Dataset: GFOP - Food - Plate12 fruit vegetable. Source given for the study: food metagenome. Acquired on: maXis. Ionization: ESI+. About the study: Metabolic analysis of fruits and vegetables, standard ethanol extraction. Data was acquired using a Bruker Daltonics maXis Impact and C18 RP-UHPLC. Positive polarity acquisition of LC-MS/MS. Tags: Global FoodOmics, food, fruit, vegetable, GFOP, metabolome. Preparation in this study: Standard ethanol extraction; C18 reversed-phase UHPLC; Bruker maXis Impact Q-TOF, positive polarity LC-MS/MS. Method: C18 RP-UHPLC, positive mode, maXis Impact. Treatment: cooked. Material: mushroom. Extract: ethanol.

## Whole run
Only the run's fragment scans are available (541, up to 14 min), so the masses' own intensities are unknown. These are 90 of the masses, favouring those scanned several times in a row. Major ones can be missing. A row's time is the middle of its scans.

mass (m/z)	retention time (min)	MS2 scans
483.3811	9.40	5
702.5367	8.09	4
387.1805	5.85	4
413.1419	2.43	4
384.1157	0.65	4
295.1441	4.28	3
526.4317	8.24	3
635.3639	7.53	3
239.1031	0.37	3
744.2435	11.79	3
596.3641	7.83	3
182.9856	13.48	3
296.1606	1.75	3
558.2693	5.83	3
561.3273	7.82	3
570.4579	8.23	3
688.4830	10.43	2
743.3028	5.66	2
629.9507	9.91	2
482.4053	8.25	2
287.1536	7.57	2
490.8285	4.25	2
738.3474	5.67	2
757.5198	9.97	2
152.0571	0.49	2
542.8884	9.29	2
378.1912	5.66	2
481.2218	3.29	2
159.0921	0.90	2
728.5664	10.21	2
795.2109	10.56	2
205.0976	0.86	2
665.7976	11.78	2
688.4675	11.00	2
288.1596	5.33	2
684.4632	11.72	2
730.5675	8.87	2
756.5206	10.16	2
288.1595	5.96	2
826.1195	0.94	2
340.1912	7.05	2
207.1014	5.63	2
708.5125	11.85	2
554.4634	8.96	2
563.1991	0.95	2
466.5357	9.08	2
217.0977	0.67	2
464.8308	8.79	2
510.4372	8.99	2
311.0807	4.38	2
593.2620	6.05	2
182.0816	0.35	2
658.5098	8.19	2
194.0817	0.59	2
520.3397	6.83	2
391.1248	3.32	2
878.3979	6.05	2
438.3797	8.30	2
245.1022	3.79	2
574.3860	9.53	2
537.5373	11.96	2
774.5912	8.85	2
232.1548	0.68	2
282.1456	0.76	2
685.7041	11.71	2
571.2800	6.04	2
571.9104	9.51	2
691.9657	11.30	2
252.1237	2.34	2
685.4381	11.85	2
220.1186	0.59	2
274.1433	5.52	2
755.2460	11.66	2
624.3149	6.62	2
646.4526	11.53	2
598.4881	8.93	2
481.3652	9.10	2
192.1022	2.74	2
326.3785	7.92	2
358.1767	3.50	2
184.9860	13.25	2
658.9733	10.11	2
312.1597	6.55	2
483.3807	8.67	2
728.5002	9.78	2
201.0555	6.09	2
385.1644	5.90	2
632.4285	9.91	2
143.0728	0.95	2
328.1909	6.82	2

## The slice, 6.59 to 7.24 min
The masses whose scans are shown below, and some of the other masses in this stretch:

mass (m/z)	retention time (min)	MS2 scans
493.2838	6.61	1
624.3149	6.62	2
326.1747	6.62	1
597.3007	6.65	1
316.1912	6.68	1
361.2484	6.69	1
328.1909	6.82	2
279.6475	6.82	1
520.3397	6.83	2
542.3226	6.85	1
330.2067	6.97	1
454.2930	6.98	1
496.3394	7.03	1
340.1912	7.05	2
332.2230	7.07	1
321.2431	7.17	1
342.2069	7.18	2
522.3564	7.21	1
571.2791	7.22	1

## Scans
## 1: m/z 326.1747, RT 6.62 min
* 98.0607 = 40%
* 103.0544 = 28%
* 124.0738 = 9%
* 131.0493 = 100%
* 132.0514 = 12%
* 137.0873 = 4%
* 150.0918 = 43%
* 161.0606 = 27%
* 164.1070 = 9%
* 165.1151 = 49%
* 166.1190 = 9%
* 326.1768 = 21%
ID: [M+H]+ of C20H23NO3; best candidate, uncertain: O=C(C=CC=CCCC=Cc1ccc2c(c1)OCO2)N1CCCC1. Estimated probability 0.70. Likely class: Benzodioxoles.
Annotated peaks: 98.0607 = C5H8NO+ | 103.0544 = C8H7+ | 131.0493 = C9H7O+ (C11H17NO2 lost) | 150.0918 = C9H12NO+ (C11H12O2 lost) | 161.0606 = C10H9O2+ (C10H15NO lost) | 164.1070 = C10H14NO+ (C10H10O2 lost) | 165.1151 = C10H15NO+• | 326.1768 = C20H24NO3+ precursor
Structure candidates for C20H23NO3 [M+H]+, most likely first: O=C(C=CC=CCCC=Cc1ccc2c(c1)OCO2)N1CCCC1 70% | not listed 30%

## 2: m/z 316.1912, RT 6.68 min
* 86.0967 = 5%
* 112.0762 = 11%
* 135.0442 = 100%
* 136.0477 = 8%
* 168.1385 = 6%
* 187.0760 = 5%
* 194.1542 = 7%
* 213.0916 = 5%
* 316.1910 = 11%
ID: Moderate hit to piperettine, O=C(CCCCC=Cc1ccc2c(c1)OCO2)N1CCCCC1; C19H25NO3 as [M+H]+. The formula is firmer than the structure.
Annotated peaks: 112.0762 = C6H10NO+ | 135.0442 = C8H7O2+ (C11H19NO lost) | 187.0760 = C12H11O2+ (C7H15NO lost) | 194.1542 = C12H20NO+ (C7H6O2 lost) | 316.1910 = C19H26NO3+ precursor

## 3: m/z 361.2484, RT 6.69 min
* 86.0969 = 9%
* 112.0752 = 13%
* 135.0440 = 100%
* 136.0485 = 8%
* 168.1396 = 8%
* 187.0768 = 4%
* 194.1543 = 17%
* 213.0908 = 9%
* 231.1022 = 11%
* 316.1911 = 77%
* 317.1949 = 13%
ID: C21H33N2O3+; most likely C21H32N2O3 as [M+H]+. No structure assigned. Estimated probability 0.75.
Annotated peaks: 86.0969 = C5H12N+ | 112.0752 = C6H10NO+ | 135.0440 = C8H7O2+ | 168.1396 = C10H18NO+ (C11H15NO2 lost) | 187.0768 = C12H11O2+ (C9H22N2O lost) | 194.1543 = C12H20NO+ (C9H13NO2 lost) | 231.1022 = C14H15O3+ (C7H18N2 lost) | 316.1911 = C19H26NO3+ (C2H7N lost)

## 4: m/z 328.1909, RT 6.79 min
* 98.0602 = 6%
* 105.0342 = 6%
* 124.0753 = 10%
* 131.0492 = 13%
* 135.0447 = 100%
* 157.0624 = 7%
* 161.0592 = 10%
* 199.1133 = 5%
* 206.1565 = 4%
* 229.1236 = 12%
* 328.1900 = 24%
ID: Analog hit: piperettine | O=C(CCCCC=Cc1ccc2c(c1)OCO2)N1CCCCC1 | [M+H]+ | delta +12.0000 | +C. Formula C20H25NO3, [M+H]+. The link is tentative.
Annotated peaks: 105.0342 = C7H5O+ | 124.0753 = C7H10NO+ | 131.0492 = C9H7O+ (C11H19NO2 lost) | 135.0447 = C8H7O2+ (C12H19NO lost) | 161.0592 = C10H9O2+ (C10H17NO lost) | 328.1900 = C20H26NO3+ precursor

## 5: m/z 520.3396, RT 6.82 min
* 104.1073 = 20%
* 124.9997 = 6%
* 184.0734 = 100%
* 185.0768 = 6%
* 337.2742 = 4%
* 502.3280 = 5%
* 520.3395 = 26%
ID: Lipid: LPC 18:2 (C26H50NO7P, [M+H]+). The chain is known only by its carbons and double bonds.
Annotated peaks: 104.1073 = C5H14NO+ | 124.9997 = C2H6O4P+ | 184.0734 = C5H15NO4P+ | 337.2742 = C21H37O3+ (C5H14NO4P lost) | 502.3280 = C26H49NO6P+ (H2O lost) | 520.3395 = C26H51NO7P+ precursor

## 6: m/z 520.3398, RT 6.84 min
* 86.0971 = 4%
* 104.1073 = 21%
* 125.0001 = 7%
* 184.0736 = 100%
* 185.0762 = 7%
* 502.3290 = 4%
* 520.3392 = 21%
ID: Level 3: LPC 18:2 | C26H50NO7P | [M+H]+. Double-bond position and branching are not determined.
Annotated peaks: 86.0971 = C5H12N+ | 104.1073 = C5H14NO+ | 125.0001 = C2H6O4P+ | 184.0736 = C5H15NO4P+ | 502.3290 = C26H49NO6P+ (H2O lost) | 520.3392 = C26H51NO7P+ precursor

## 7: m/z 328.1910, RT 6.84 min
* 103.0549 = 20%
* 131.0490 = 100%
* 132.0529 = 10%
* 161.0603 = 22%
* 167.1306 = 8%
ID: Ion formula C20H26NO3+; adduct and structure open. Estimated probability 1.00. Likely class: Benzodioxoles.
Annotated peaks: 103.0549 = C8H7+ | 131.0490 = C9H7O+ (C11H19NO2 lost) | 161.0603 = C10H9O2+ (C10H17NO lost)

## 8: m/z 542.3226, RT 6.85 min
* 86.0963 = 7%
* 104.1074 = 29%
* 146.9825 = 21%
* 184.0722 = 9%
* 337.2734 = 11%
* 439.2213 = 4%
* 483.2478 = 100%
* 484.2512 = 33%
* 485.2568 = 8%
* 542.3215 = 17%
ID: Appears at about the same time as scan 5, and together they fit one molecule, C26H50NO7P, as [M+H]+ there and [M+Na]+ here. The ion is then C26H50NNaO7P+.
Annotated peaks: 86.0963 = C5H12N+ | 104.1074 = C5H14NO+ | 146.9825 = C2H5NaO4P+ | 439.2213 = C21H37NaO6P+ (C5H13NO lost) | 483.2478 = C23H41NaO7P+ (C3H9N lost) | 542.3215 = C26H50NNaO7P+ precursor

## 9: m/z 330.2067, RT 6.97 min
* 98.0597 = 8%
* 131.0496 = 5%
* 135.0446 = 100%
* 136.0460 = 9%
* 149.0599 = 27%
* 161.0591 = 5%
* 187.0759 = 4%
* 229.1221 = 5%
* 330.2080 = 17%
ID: Ion formula C20H28NO3+; adduct and structure open. Estimated probability 1.00. Likely class: Benzodioxoles.
Annotated peaks: 98.0597 = C5H8NO+ | 131.0496 = C9H7O+ (C11H21NO2 lost) | 135.0446 = C8H7O2+ (C12H21NO lost) | 149.0599 = C9H9O2+ (C11H19NO lost) | 161.0591 = C10H9O2+ (C10H19NO lost) | 187.0759 = C12H11O2+ (C8H17NO lost) | 229.1221 = C15H17O2+ (C5H11NO lost) | 330.2080 = C20H28NO3+ precursor

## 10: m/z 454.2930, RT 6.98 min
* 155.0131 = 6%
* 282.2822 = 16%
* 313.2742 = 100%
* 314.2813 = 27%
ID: Fragments are those of a lysophosphatidylethanolamine. Mass fits LPE 16:0, C21H44NO7P, as [M+H]+.
Annotated peaks: 313.2742 = C19H37O3+ (C2H8NO4P lost)

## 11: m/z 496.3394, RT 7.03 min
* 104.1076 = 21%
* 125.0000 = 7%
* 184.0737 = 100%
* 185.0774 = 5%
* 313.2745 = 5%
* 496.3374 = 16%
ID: Level 3: LPC 16:0 | C24H50NO7P | [M+H]+. Branching and the place of the chain on the backbone are not determined.
Annotated peaks: 104.1076 = C5H14NO+ | 125.0000 = C2H6O4P+ | 184.0737 = C5H15NO4P+ | 313.2745 = C19H37O3+ (C5H14NO4P lost) | 496.3374 = C24H51NO7P+ precursor

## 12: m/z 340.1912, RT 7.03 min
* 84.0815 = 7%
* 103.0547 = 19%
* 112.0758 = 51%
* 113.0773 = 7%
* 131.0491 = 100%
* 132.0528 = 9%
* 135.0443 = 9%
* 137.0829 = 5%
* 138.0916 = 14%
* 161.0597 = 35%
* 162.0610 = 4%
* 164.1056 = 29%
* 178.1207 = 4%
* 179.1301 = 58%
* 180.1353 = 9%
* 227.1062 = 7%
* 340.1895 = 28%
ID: Ion formula C21H26NO3+; adduct and structure open. Estimated probability 0.99. Likely class: Benzodioxoles.
Annotated peaks: 84.0815 = C5H10N+ | 103.0547 = C8H7+ | 112.0758 = C6H10NO+ | 131.0491 = C9H7O+ | 135.0443 = C8H7O2+ | 138.0916 = C8H12NO+ | 161.0597 = C10H9O2+ (C11H17NO lost) | 179.1301 = C11H17NO+• | 227.1062 = C15H15O2+ (C6H11NO lost) | 340.1895 = C21H26NO3+ precursor

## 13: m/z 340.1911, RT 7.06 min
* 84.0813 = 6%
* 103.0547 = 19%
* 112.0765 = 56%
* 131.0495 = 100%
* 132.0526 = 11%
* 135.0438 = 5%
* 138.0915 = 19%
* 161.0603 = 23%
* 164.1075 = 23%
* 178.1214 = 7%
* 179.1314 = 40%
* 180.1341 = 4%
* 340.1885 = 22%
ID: Ion formula C21H26NO3+; adduct and structure open. Estimated probability 0.99. Likely class: Benzodioxoles.
Annotated peaks: 84.0813 = C5H10N+ | 103.0547 = C8H7+ | 112.0765 = C6H10NO+ | 131.0495 = C9H7O+ | 135.0438 = C8H7O2+ | 138.0915 = C8H12NO+ | 161.0603 = C10H9O2+ (C11H17NO lost) | 164.1075 = C10H14NO+ (C11H12O2 lost) | 179.1314 = C11H17NO+• | 340.1885 = C21H26NO3+ precursor

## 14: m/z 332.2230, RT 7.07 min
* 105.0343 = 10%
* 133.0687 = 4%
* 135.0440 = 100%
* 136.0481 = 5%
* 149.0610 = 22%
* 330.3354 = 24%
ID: Tentative composition C20H30NO3+. Estimated probability 0.86. Likely class: Benzodioxoles.
Annotated peaks: 105.0343 = C7H5O+ | 135.0440 = C8H7O2+ (C12H23NO lost)

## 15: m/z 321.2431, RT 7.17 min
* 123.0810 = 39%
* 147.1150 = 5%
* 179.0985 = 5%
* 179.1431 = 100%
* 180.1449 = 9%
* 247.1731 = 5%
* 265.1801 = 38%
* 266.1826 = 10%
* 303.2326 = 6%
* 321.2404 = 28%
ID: Ion formula C20H33O3+; adduct and structure open. Estimated probability 1.00.
Annotated peaks: 123.0810 = C8H11O+ (C12H22O2 lost) | 179.1431 = C12H19O+ (C8H14O2 lost) | 265.1801 = C16H25O3+ (C4H8 lost) | 303.2326 = C20H31O2+ (H2O lost) | 321.2404 = C20H33O3+ precursor

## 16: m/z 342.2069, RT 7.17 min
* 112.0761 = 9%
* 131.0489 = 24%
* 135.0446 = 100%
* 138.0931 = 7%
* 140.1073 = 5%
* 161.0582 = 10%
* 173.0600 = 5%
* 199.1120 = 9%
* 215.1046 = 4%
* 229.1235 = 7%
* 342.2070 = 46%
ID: Tentative: Pipernonaline (C21H27NO3, [M+H]+), c1c(C=CCCCCC=CC(=O)N2CCCCC2)ccc2c1OCO2, or a close isomer. Class: Organoheterocyclic compounds / Benzodioxoles.
Annotated peaks: 112.0761 = C6H10NO+ | 131.0489 = C9H7O+ | 135.0446 = C8H7O2+ | 140.1073 = C8H14NO+ | 173.0600 = C11H9O2+ (C10H19NO lost) | 199.1120 = C14H15O+ (C7H13NO2 lost) | 229.1235 = C15H17O2+ (C6H11NO lost) | 342.2070 = C21H28NO3+ precursor

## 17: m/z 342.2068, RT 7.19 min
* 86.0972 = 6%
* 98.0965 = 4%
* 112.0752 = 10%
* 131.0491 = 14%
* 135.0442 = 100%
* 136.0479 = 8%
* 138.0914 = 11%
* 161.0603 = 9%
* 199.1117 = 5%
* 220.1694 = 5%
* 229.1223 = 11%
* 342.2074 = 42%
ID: [M+H]+ of Pipernonaline (C21H27NO3); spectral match. O=C(C=CCCCCC=Cc1ccc2c(c1)OCO2)N1CCCCC1. Class: Organoheterocyclic compounds / Benzodioxoles.
Annotated peaks: 86.0972 = C5H12N+ | 98.0965 = C6H12N+ | 112.0752 = C6H10NO+ | 131.0491 = C9H7O+ | 135.0442 = C8H7O2+ | 138.0914 = C8H12NO+ | 161.0603 = C10H9O2+ (C11H19NO lost) | 199.1117 = C14H15O+ (C7H13NO2 lost) | 220.1694 = C14H22NO+ (C7H6O2 lost) | 229.1223 = C15H17O2+ (C6H11NO lost) | 342.2074 = C21H28NO3+ precursor

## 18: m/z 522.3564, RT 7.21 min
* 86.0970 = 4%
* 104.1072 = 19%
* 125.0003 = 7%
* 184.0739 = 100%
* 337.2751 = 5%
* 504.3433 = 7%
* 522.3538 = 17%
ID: [M+H]+ of LPC 18:1, C26H52NO7P (rule-based lipid annotation). The chain is known only by its carbons and double bonds.
Annotated peaks: 86.0970 = C5H12N+ | 104.1072 = C5H14NO+ | 125.0003 = C2H6O4P+ | 184.0739 = C5H15NO4P+ | 337.2751 = C21H37O3+ | 504.3433 = C26H51NO6P+ (H2O lost) | 522.3538 = C26H53NO7P+ precursor

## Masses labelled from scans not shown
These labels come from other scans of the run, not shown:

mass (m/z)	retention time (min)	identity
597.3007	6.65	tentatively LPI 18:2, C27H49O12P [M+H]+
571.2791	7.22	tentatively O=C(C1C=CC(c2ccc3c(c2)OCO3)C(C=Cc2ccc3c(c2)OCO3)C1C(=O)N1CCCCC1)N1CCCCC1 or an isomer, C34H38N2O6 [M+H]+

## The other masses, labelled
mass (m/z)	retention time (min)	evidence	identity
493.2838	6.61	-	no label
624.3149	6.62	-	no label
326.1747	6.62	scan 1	tentatively O=C(C=CC=CCCC=Cc1ccc2c(c1)OCO2)N1CCCC1, C20H23NO3 [M+H]+
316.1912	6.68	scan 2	tentatively piperettine or an isomer, C19H25NO3 [M+H]+
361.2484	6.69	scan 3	probably C21H32N2O3 [M+H]+
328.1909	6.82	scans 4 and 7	probably C20H25NO3 [M+H]+
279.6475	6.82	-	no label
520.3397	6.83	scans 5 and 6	LPC 18:2, C26H50NO7P [M+H]+
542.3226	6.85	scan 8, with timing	probably [M+Na]+ of the molecule that gives 520.3397 (LPC 18:2)
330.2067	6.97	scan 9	C20H28NO3+
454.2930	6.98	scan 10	LPE 16:0, C21H44NO7P [M+H]+
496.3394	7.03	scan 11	LPC 16:0, C24H50NO7P [M+H]+
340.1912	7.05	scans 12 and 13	C21H26NO3+
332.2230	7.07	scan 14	tentatively C20H30NO3+
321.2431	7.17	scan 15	C20H33O3+
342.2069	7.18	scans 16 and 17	putatively Pipernonaline, C21H27NO3 [M+H]+
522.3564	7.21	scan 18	LPC 18:1, C26H52NO7P [M+H]+

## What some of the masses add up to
- At 6.83 min, 2 masses probably come from one molecule, LPC 18:2 (C26H50NO7P): 520.3397 [M+H]+ and 542.3226 [M+Na]+.